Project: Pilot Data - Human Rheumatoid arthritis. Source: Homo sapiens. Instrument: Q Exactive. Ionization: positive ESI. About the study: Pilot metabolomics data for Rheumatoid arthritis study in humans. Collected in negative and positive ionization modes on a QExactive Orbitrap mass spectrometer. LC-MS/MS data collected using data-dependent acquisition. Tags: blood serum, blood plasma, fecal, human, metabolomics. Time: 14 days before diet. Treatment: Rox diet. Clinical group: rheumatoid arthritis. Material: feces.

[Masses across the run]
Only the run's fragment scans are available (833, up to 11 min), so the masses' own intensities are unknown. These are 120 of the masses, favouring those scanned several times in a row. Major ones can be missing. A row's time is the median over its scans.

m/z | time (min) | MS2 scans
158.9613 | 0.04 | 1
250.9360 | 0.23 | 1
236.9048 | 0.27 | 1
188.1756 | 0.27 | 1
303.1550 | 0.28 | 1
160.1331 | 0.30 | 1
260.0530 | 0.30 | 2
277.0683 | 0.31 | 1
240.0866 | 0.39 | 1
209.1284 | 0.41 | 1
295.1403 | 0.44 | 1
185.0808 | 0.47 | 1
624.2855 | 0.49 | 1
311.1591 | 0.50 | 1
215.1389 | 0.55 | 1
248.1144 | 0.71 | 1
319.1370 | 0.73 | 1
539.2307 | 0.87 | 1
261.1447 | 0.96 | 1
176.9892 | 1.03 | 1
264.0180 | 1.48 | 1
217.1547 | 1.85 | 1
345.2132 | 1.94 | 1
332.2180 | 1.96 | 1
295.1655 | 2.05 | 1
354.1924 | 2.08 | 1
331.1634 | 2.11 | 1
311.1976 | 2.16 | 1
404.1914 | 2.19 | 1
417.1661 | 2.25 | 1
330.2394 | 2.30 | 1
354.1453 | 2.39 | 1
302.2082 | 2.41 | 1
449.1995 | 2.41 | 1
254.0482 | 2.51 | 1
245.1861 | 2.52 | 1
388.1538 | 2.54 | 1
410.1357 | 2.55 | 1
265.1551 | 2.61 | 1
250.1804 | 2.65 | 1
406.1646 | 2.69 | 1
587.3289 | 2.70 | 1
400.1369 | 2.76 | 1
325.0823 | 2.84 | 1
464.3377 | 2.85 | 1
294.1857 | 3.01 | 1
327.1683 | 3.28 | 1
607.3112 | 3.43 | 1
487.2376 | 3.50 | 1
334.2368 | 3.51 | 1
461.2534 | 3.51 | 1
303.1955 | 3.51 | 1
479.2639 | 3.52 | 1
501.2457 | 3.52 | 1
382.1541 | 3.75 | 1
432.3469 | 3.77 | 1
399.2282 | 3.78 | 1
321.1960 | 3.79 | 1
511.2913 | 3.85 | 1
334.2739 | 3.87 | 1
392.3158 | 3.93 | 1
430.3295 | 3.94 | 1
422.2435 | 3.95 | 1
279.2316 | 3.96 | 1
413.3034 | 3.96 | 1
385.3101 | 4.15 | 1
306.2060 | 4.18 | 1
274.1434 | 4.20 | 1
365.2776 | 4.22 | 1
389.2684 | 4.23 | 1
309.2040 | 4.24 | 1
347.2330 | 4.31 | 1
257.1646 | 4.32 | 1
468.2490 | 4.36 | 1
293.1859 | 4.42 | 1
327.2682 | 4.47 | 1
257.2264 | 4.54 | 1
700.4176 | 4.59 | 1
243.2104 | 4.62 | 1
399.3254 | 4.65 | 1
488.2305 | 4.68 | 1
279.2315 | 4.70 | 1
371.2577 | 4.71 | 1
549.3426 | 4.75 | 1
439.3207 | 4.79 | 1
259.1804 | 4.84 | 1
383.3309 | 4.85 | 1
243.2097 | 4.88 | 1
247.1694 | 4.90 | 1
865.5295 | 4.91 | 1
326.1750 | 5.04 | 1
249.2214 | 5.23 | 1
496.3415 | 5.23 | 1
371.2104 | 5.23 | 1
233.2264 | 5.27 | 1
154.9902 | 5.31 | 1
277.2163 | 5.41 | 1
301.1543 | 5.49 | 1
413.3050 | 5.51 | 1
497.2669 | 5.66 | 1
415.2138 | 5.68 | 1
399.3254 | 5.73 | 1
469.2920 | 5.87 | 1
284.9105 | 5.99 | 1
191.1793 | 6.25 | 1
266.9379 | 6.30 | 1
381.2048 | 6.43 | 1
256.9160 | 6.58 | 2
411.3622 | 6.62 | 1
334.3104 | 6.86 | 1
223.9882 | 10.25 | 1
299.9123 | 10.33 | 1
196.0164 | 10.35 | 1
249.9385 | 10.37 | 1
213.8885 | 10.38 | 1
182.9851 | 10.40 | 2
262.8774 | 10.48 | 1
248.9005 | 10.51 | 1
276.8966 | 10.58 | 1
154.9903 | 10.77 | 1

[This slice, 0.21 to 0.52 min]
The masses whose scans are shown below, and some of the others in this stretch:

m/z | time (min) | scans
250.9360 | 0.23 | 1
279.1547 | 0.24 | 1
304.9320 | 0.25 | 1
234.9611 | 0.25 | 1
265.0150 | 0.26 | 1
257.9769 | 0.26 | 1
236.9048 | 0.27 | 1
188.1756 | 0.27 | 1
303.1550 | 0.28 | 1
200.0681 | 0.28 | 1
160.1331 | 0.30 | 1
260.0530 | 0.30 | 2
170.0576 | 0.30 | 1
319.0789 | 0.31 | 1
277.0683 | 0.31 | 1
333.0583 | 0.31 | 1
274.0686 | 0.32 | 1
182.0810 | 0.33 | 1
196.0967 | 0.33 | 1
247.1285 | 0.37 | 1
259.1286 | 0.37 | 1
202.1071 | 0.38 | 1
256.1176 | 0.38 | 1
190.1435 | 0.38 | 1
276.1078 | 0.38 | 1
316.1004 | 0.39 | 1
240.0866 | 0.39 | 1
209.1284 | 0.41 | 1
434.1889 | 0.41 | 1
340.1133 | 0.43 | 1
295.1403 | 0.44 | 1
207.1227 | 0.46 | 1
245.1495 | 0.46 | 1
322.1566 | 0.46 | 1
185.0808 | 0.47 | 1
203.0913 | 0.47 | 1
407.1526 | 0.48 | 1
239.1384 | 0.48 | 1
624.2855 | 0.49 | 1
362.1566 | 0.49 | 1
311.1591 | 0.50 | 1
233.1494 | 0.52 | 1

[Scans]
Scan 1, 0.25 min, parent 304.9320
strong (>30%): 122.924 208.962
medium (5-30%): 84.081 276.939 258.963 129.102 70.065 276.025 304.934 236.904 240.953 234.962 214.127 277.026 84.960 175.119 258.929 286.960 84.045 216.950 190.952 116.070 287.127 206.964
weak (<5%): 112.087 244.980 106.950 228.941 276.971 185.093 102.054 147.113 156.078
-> Low-mass fragments fit 84.081 C5H10N+, 84.045 C4H6NO+, 70.065 C4H8N+. Formula: undetermined. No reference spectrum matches.

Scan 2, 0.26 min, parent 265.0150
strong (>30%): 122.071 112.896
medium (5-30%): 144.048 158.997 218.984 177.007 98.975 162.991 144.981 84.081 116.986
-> Formula: undetermined. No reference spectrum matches.

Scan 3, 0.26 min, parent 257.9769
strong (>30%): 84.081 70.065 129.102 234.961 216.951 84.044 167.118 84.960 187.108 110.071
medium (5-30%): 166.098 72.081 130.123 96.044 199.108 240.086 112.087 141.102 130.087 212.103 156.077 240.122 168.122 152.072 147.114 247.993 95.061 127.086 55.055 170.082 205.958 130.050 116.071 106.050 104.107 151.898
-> Low-mass fragments fit 55.055 C4H7+. Formula: undetermined. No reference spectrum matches.

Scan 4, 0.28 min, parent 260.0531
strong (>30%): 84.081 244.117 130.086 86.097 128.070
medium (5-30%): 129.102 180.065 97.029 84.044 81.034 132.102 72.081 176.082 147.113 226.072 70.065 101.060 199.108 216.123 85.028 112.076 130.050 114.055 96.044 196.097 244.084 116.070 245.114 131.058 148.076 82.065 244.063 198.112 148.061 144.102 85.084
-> Low-mass fragments fit 148.061 C5H10NO4+, 130.050 C5H8NO3+, 116.070 C5H10NO2+, 114.055 C5H8NO2+, 101.060 C5H9O2+, 97.029 C5H5O2+, 96.044 C5H6NO+, 85.028 C4H5O2+, 84.044 C4H6NO+, 82.065 C5H8N+, 81.034 C5H5O+, 72.081 C4H10N+, 70.065 C4H8N+. Formula: undetermined. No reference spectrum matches.

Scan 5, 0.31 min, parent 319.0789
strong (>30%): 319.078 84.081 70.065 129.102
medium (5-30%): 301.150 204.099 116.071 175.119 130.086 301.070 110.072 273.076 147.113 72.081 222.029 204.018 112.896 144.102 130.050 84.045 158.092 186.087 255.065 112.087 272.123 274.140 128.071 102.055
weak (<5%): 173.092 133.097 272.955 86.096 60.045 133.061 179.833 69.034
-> Losses from the precursor: H2O to 301.070. Low-mass fragments fit 173.092 C7H13N2O3+, 158.092 C6H12N3O2+, 147.113 C6H15N2O2+, 144.102 C7H14NO2+, 133.097 C5H13N2O2+, 130.086 C6H12NO2+, 130.050 C5H8NO3+, 129.102 C6H13N2O+, 116.071 C5H10NO2+, 112.087 C5H10N3+, 110.072 C5H8N3+, 102.055 C4H8NO2+, 86.096 C5H12N+, 84.081 C5H10N+, 84.045 C4H6NO+, 72.081 C4H10N+, 70.065 C4H8N+, 69.034 C4H5O+, 60.045 C2H6NO+. Formula: undetermined. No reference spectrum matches.

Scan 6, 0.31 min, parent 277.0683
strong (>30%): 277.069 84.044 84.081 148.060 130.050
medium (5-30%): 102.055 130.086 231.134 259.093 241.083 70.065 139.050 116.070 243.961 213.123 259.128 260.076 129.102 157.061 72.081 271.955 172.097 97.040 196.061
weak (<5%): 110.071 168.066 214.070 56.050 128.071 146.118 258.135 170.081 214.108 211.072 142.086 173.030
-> Low-mass fragments fit 172.097 C8H14NO3+, 157.061 C6H9N2O3+, 148.060 C5H10NO4+, 139.050 C6H7N2O2+, 130.086 C6H12NO2+, 130.050 C5H8NO3+, 129.102 C6H13N2O+, 128.071 C6H10NO2+, 116.070 C5H10NO2+, 110.071 C5H8N3+, 102.055 C4H8NO2+, 97.040 C4H5N2O+, 84.081 C5H10N+, 84.044 C4H6NO+, 72.081 C4H10N+, 70.065 C4H8N+, 56.050 C3H6N+. Formula: undetermined. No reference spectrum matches.

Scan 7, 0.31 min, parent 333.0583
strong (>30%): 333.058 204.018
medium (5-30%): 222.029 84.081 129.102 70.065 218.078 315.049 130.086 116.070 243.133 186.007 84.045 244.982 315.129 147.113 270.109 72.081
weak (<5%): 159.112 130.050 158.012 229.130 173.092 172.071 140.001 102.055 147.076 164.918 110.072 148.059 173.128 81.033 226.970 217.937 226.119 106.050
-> Losses from the precursor: H2O to 315.049. Low-mass fragments fit 173.092 C7H13N2O3+, 172.071 C6H10N3O3+, 147.113 C6H15N2O2+, 147.076 C5H11N2O3+, 130.086 C6H12NO2+, 130.050 C5H8NO3+, 129.102 C6H13N2O+, 116.070 C5H10NO2+, 110.072 C5H8N3+, 102.055 C4H8NO2+, 84.081 C5H10N+, 84.045 C4H6NO+, 81.033 C5H5O+, 72.081 C4H10N+, 70.065 C4H8N+. Tentative formulas, best first: C10H14N4O7P+, score 0.14. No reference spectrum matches.

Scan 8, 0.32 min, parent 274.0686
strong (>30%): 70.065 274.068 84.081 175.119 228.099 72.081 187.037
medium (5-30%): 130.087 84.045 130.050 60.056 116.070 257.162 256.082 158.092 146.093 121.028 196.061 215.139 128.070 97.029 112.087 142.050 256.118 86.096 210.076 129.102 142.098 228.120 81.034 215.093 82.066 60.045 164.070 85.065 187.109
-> Low-mass fragments fit 158.092 C6H12N3O2+, 146.093 C5H12N3O2+, 142.098 C6H12N3O+, 142.050 C6H8NO3+, 130.087 C6H12NO2+, 130.050 C5H8NO3+, 128.070 C6H10NO2+, 116.070 C5H10NO2+, 112.087 C5H10N3+, 97.029 C5H5O2+, 86.096 C5H12N+, 85.065 C5H9O+, 84.081 C5H10N+, 84.045 C4H6NO+, 81.034 C5H5O+, 72.081 C4H10N+, 70.065 C4H8N+. Formula: undetermined. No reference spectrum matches.

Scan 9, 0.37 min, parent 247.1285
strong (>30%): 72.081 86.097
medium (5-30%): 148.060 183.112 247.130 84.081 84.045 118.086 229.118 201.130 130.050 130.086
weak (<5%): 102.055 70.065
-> Likely Val-Glu, CC(C)C(N)C(=O)NC(CCC(=O)O)C(=O)O or a close isomer (C10H18N2O5, [M+H]+). Confidence 0.71. Class: Carboxylic acids and derivatives.
Peaks:
  m/z 70.065 C4H8N+
  m/z 72.081 C4H10N+
  m/z 84.045 C4H6NO+
  m/z 84.081 C5H10N+
  m/z 86.097 C5H12N+
  m/z 102.055 C4H8NO2+
  m/z 118.086 C5H12NO2+
  m/z 130.050 C5H8NO3+
  m/z 130.086 C6H12NO2+
  m/z 148.060 C5H10NO4+ (C5H9NO lost)
  m/z 183.112 C9H15N2O2+ (CH2O2 + H2O lost)
  m/z 229.118 C10H17N2O4+ (H2O lost)
  m/z 247.130 precursor

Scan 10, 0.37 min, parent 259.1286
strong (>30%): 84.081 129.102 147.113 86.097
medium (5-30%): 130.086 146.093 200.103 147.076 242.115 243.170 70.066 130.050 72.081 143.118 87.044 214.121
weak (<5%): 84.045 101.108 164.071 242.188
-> Ion C11H19N2O5+, likely [M+H]+ of C11H18N2O5; structure open. Confidence 0.82.
Peaks:
  m/z 70.066 C4H8N+
  m/z 72.081 C4H10N+
  m/z 84.045 C4H6NO+
  m/z 84.081 C5H10N+
  m/z 86.097 C5H12N+
  m/z 87.044 C4H7O2+
  m/z 101.108 C5H13N2+
  m/z 129.102 C6H13N2O+
  m/z 130.050 C5H8NO3+
  m/z 130.086 C6H12NO2+
  m/z 143.118 C7H15N2O+
  m/z 147.076 C5H11N2O3+
  m/z 147.113 C6H15N2O2+
  m/z 164.071 C9H10NO2+

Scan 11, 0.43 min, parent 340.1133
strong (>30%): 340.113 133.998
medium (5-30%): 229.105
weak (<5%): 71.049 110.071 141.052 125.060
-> Tentative formulas, best first: C10H24NNaO8P+, score 0.62. Top candidate: [M+Na]+ of C10H24NO8P. If C10H24NNaO8P+: fragment formulas: 229.105 C9H18NaO5+, 141.052 C5H10NaO3+, 133.998 CH6NNaO3P+, 125.060 C7H9O2+, 71.049 C4H7O+. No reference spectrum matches.

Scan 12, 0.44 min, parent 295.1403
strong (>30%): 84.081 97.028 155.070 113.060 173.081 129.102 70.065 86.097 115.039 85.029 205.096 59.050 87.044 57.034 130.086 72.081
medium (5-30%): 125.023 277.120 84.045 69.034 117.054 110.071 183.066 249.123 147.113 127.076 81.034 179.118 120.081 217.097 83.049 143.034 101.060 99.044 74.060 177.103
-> Best ion formula, uncertain: C13H19N4O4+. This ion alone may not settle the call. Confidence 0.51.
Peaks:
  m/z 57.034 C3H5O+
  m/z 59.050 C3H7O+
  m/z 69.034 C4H5O+
  m/z 70.065 C4H8N+
  m/z 72.081 C4H10N+
  m/z 74.060 C3H8NO+
  m/z 81.034 C5H5O+
  m/z 83.049 C5H7O+
  m/z 84.045 C4H6NO+
  m/z 84.081 C5H10N+
  m/z 85.029 C4H5O2+
  m/z 86.097 C5H12N+
  m/z 87.044 C4H7O2+
  m/z 97.028 C5H5O2+
  m/z 99.044 C5H7O2+
  m/z 101.060 C5H9O2+
  m/z 110.071 C5H8N3+
  m/z 113.060 C6H9O2+
  m/z 115.039 C5H7O3+
  m/z 117.054 C5H9O3+
  m/z 120.081 C8H10N+
  m/z 125.023 C6H5O3+
  m/z 127.076 C7H11O2+
  m/z 129.102 C6H13N2O+
  m/z 130.086 C6H12NO2+
  m/z 143.034 C6H7O4+
  m/z 147.113 C6H15N2O2+
  m/z 155.070 C8H11O3+
  m/z 173.081 C8H13O4+
  m/z 177.103 C10H13N2O+
  m/z 179.118 C10H15N2O+
  m/z 217.097 C12H13N2O2+ (CH6N2O2 lost)

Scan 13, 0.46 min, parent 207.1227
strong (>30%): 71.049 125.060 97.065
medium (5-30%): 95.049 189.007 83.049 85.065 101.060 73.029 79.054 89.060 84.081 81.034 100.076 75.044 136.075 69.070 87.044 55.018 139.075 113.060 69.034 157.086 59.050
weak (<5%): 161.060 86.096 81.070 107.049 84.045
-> Low-mass fragments fit 136.075 C8H10NO+, 101.060 C5H9O2+, 100.076 C5H10NO+, 89.060 C4H9O2+, 87.044 C4H7O2+, 85.065 C5H9O+, 84.081 C5H10N+, 75.044 C3H7O2+, 73.029 C3H5O2+, 71.049 C4H7O+, 69.070 C5H9+, 59.050 C3H7O+. Formula: undetermined. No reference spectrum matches.

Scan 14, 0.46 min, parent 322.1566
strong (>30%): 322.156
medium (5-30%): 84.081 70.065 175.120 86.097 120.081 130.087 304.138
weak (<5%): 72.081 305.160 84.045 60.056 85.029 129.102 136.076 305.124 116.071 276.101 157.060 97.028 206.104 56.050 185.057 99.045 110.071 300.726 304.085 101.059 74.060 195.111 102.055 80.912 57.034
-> Low-mass fragments fit 130.087 C6H12NO2+, 129.102 C6H13N2O+, 120.081 C8H10N+, 116.071 C5H10NO2+, 110.071 C5H8N3+, 102.055 C4H8NO2+, 101.059 C5H9O2+, 99.045 C5H7O2+, 97.028 C5H5O2+, 86.097 C5H12N+, 85.029 C4H5O2+, 84.081 C5H10N+, 84.045 C4H6NO+, 74.060 C3H8NO+, 72.081 C4H10N+, 70.065 C4H8N+, 56.050 C3H6N+. Formula: undetermined. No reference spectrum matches.

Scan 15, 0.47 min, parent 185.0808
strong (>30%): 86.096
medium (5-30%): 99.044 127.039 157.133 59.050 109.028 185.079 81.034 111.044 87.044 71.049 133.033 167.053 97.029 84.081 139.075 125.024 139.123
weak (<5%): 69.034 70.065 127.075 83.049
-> Low-mass fragments fit 127.039 C6H7O3+, 125.024 C6H5O3+, 111.044 C6H7O2+, 109.028 C6H5O2+, 99.044 C5H7O2+, 97.029 C5H5O2+, 87.044 C4H7O2+, 81.034 C5H5O+, 71.049 C4H7O+, 59.050 C3H7O+. Formula: undetermined. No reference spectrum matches.

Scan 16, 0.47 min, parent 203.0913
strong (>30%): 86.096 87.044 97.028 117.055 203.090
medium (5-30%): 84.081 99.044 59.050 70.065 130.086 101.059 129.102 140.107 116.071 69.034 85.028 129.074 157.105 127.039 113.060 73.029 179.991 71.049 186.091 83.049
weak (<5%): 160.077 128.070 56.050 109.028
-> Low-mass fragments fit 140.107 C8H14NO+, 130.086 C6H12NO2+, 129.102 C6H13N2O+, 127.039 C6H7O3+, 117.055 C5H9O3+, 113.060 C6H9O2+, 101.059 C5H9O2+, 99.044 C5H7O2+, 97.028 C5H5O2+, 87.044 C4H7O2+, 85.028 C4H5O2+, 84.081 C5H10N+, 83.049 C5H7O+, 73.029 C3H5O2+, 71.049 C4H7O+, 70.065 C4H8N+, 69.034 C4H5O+, 59.050 C3H7O+. Formula: undetermined. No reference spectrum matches.

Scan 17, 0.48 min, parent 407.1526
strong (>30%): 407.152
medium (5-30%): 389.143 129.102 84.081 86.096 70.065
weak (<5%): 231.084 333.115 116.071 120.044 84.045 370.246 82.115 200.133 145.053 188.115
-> Best ion formula, uncertain: C19H21F2N4O4+. Confidence 0.68.
Peaks:
  m/z 70.065 C4H8N+
  m/z 84.045 C4H6NO+
  m/z 84.081 C5H10N+
  m/z 86.096 C5H12N+
  m/z 116.071 C5H10NO2+
  m/z 120.044 C7H6NO+
  m/z 129.102 C6H13N2O+
  m/z 231.084 C11H13F2O3+
  m/z 389.143 C19H19F2N4O3+ (H2O lost)
  m/z 407.152 precursor

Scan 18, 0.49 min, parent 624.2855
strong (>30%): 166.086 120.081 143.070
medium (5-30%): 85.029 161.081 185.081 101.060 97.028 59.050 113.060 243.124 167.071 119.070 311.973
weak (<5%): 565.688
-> Tentative formulas, best first: C27H46NO15+, score 0.88. Top candidate: [M+NH4]+ of C27H42O15. If C27H46NO15+: peaks explained: 243.124 C12H19O5+, 185.081 C9H13O4+, 167.071 C9H11O3+, 166.086 C9H12NO2+, 161.081 C7H13O4+, 143.070 C7H11O3+, 119.070 C5H11O3+, 113.060 C6H9O2+, 101.060 C5H9O2+, 97.028 C5H5O2+, 85.029 C4H5O2+, 59.050 C3H7O+. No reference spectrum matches.

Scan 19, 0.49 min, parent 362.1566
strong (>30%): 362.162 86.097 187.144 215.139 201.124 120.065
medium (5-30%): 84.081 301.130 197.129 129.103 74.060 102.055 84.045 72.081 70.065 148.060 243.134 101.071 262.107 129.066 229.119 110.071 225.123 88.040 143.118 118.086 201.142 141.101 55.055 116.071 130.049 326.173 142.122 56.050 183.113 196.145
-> Low-mass fragments fit 143.118 C7H15N2O+, 142.122 C8H16NO+, 129.103 C6H13N2O+, 129.066 C5H9N2O2+, 120.065 C4H10NO3+, 118.086 C5H12NO2+, 116.071 C5H10NO2+, 110.071 C5H8N3+, 102.055 C4H8NO2+, 101.071 C4H9N2O+, 88.040 C3H6NO2+, 86.097 C5H12N+, 84.081 C5H10N+, 84.045 C4H6NO+, 74.060 C3H8NO+, 72.081 C4H10N+, 70.065 C4H8N+, 56.050 C3H6N+, 55.055 C4H7+. Tentative formulas, best first: C15H28N3O3S2+, score 0.21. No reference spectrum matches.

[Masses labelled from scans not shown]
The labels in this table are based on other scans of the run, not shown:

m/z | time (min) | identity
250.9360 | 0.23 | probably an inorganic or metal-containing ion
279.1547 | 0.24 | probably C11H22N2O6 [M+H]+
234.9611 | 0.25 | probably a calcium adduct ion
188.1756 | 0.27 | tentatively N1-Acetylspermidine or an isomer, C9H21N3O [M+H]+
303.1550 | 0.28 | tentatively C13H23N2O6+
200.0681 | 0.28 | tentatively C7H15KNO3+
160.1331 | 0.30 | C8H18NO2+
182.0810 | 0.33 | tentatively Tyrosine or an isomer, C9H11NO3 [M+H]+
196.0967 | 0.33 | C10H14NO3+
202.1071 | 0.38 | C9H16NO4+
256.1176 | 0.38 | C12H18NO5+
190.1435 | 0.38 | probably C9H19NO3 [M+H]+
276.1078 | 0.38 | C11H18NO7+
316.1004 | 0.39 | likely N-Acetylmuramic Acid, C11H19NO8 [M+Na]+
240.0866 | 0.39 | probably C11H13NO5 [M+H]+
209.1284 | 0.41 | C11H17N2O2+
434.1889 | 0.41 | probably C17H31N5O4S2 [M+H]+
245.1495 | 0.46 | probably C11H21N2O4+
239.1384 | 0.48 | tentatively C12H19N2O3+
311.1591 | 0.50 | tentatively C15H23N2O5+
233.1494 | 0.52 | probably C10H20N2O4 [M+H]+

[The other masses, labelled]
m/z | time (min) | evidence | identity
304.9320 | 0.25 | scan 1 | not assigned
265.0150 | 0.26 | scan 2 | not assigned
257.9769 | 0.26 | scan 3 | not assigned
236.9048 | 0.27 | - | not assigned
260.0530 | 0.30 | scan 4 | not assigned
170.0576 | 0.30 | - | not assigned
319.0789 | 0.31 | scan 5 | not assigned
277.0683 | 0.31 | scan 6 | not assigned
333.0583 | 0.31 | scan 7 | not assigned
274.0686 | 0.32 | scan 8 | not assigned
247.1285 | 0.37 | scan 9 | likely Val-Glu or an isomer, C10H18N2O5 [M+H]+
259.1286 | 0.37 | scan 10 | probably C11H18N2O5 [M+H]+
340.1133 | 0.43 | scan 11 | not assigned
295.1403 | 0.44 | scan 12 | tentatively C13H19N4O4+
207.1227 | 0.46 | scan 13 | not assigned
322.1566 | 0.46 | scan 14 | not assigned
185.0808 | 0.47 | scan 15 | not assigned
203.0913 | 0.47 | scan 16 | not assigned
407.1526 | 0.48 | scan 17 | tentatively C19H21F2N4O4+
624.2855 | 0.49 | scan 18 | not assigned
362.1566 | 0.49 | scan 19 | not assigned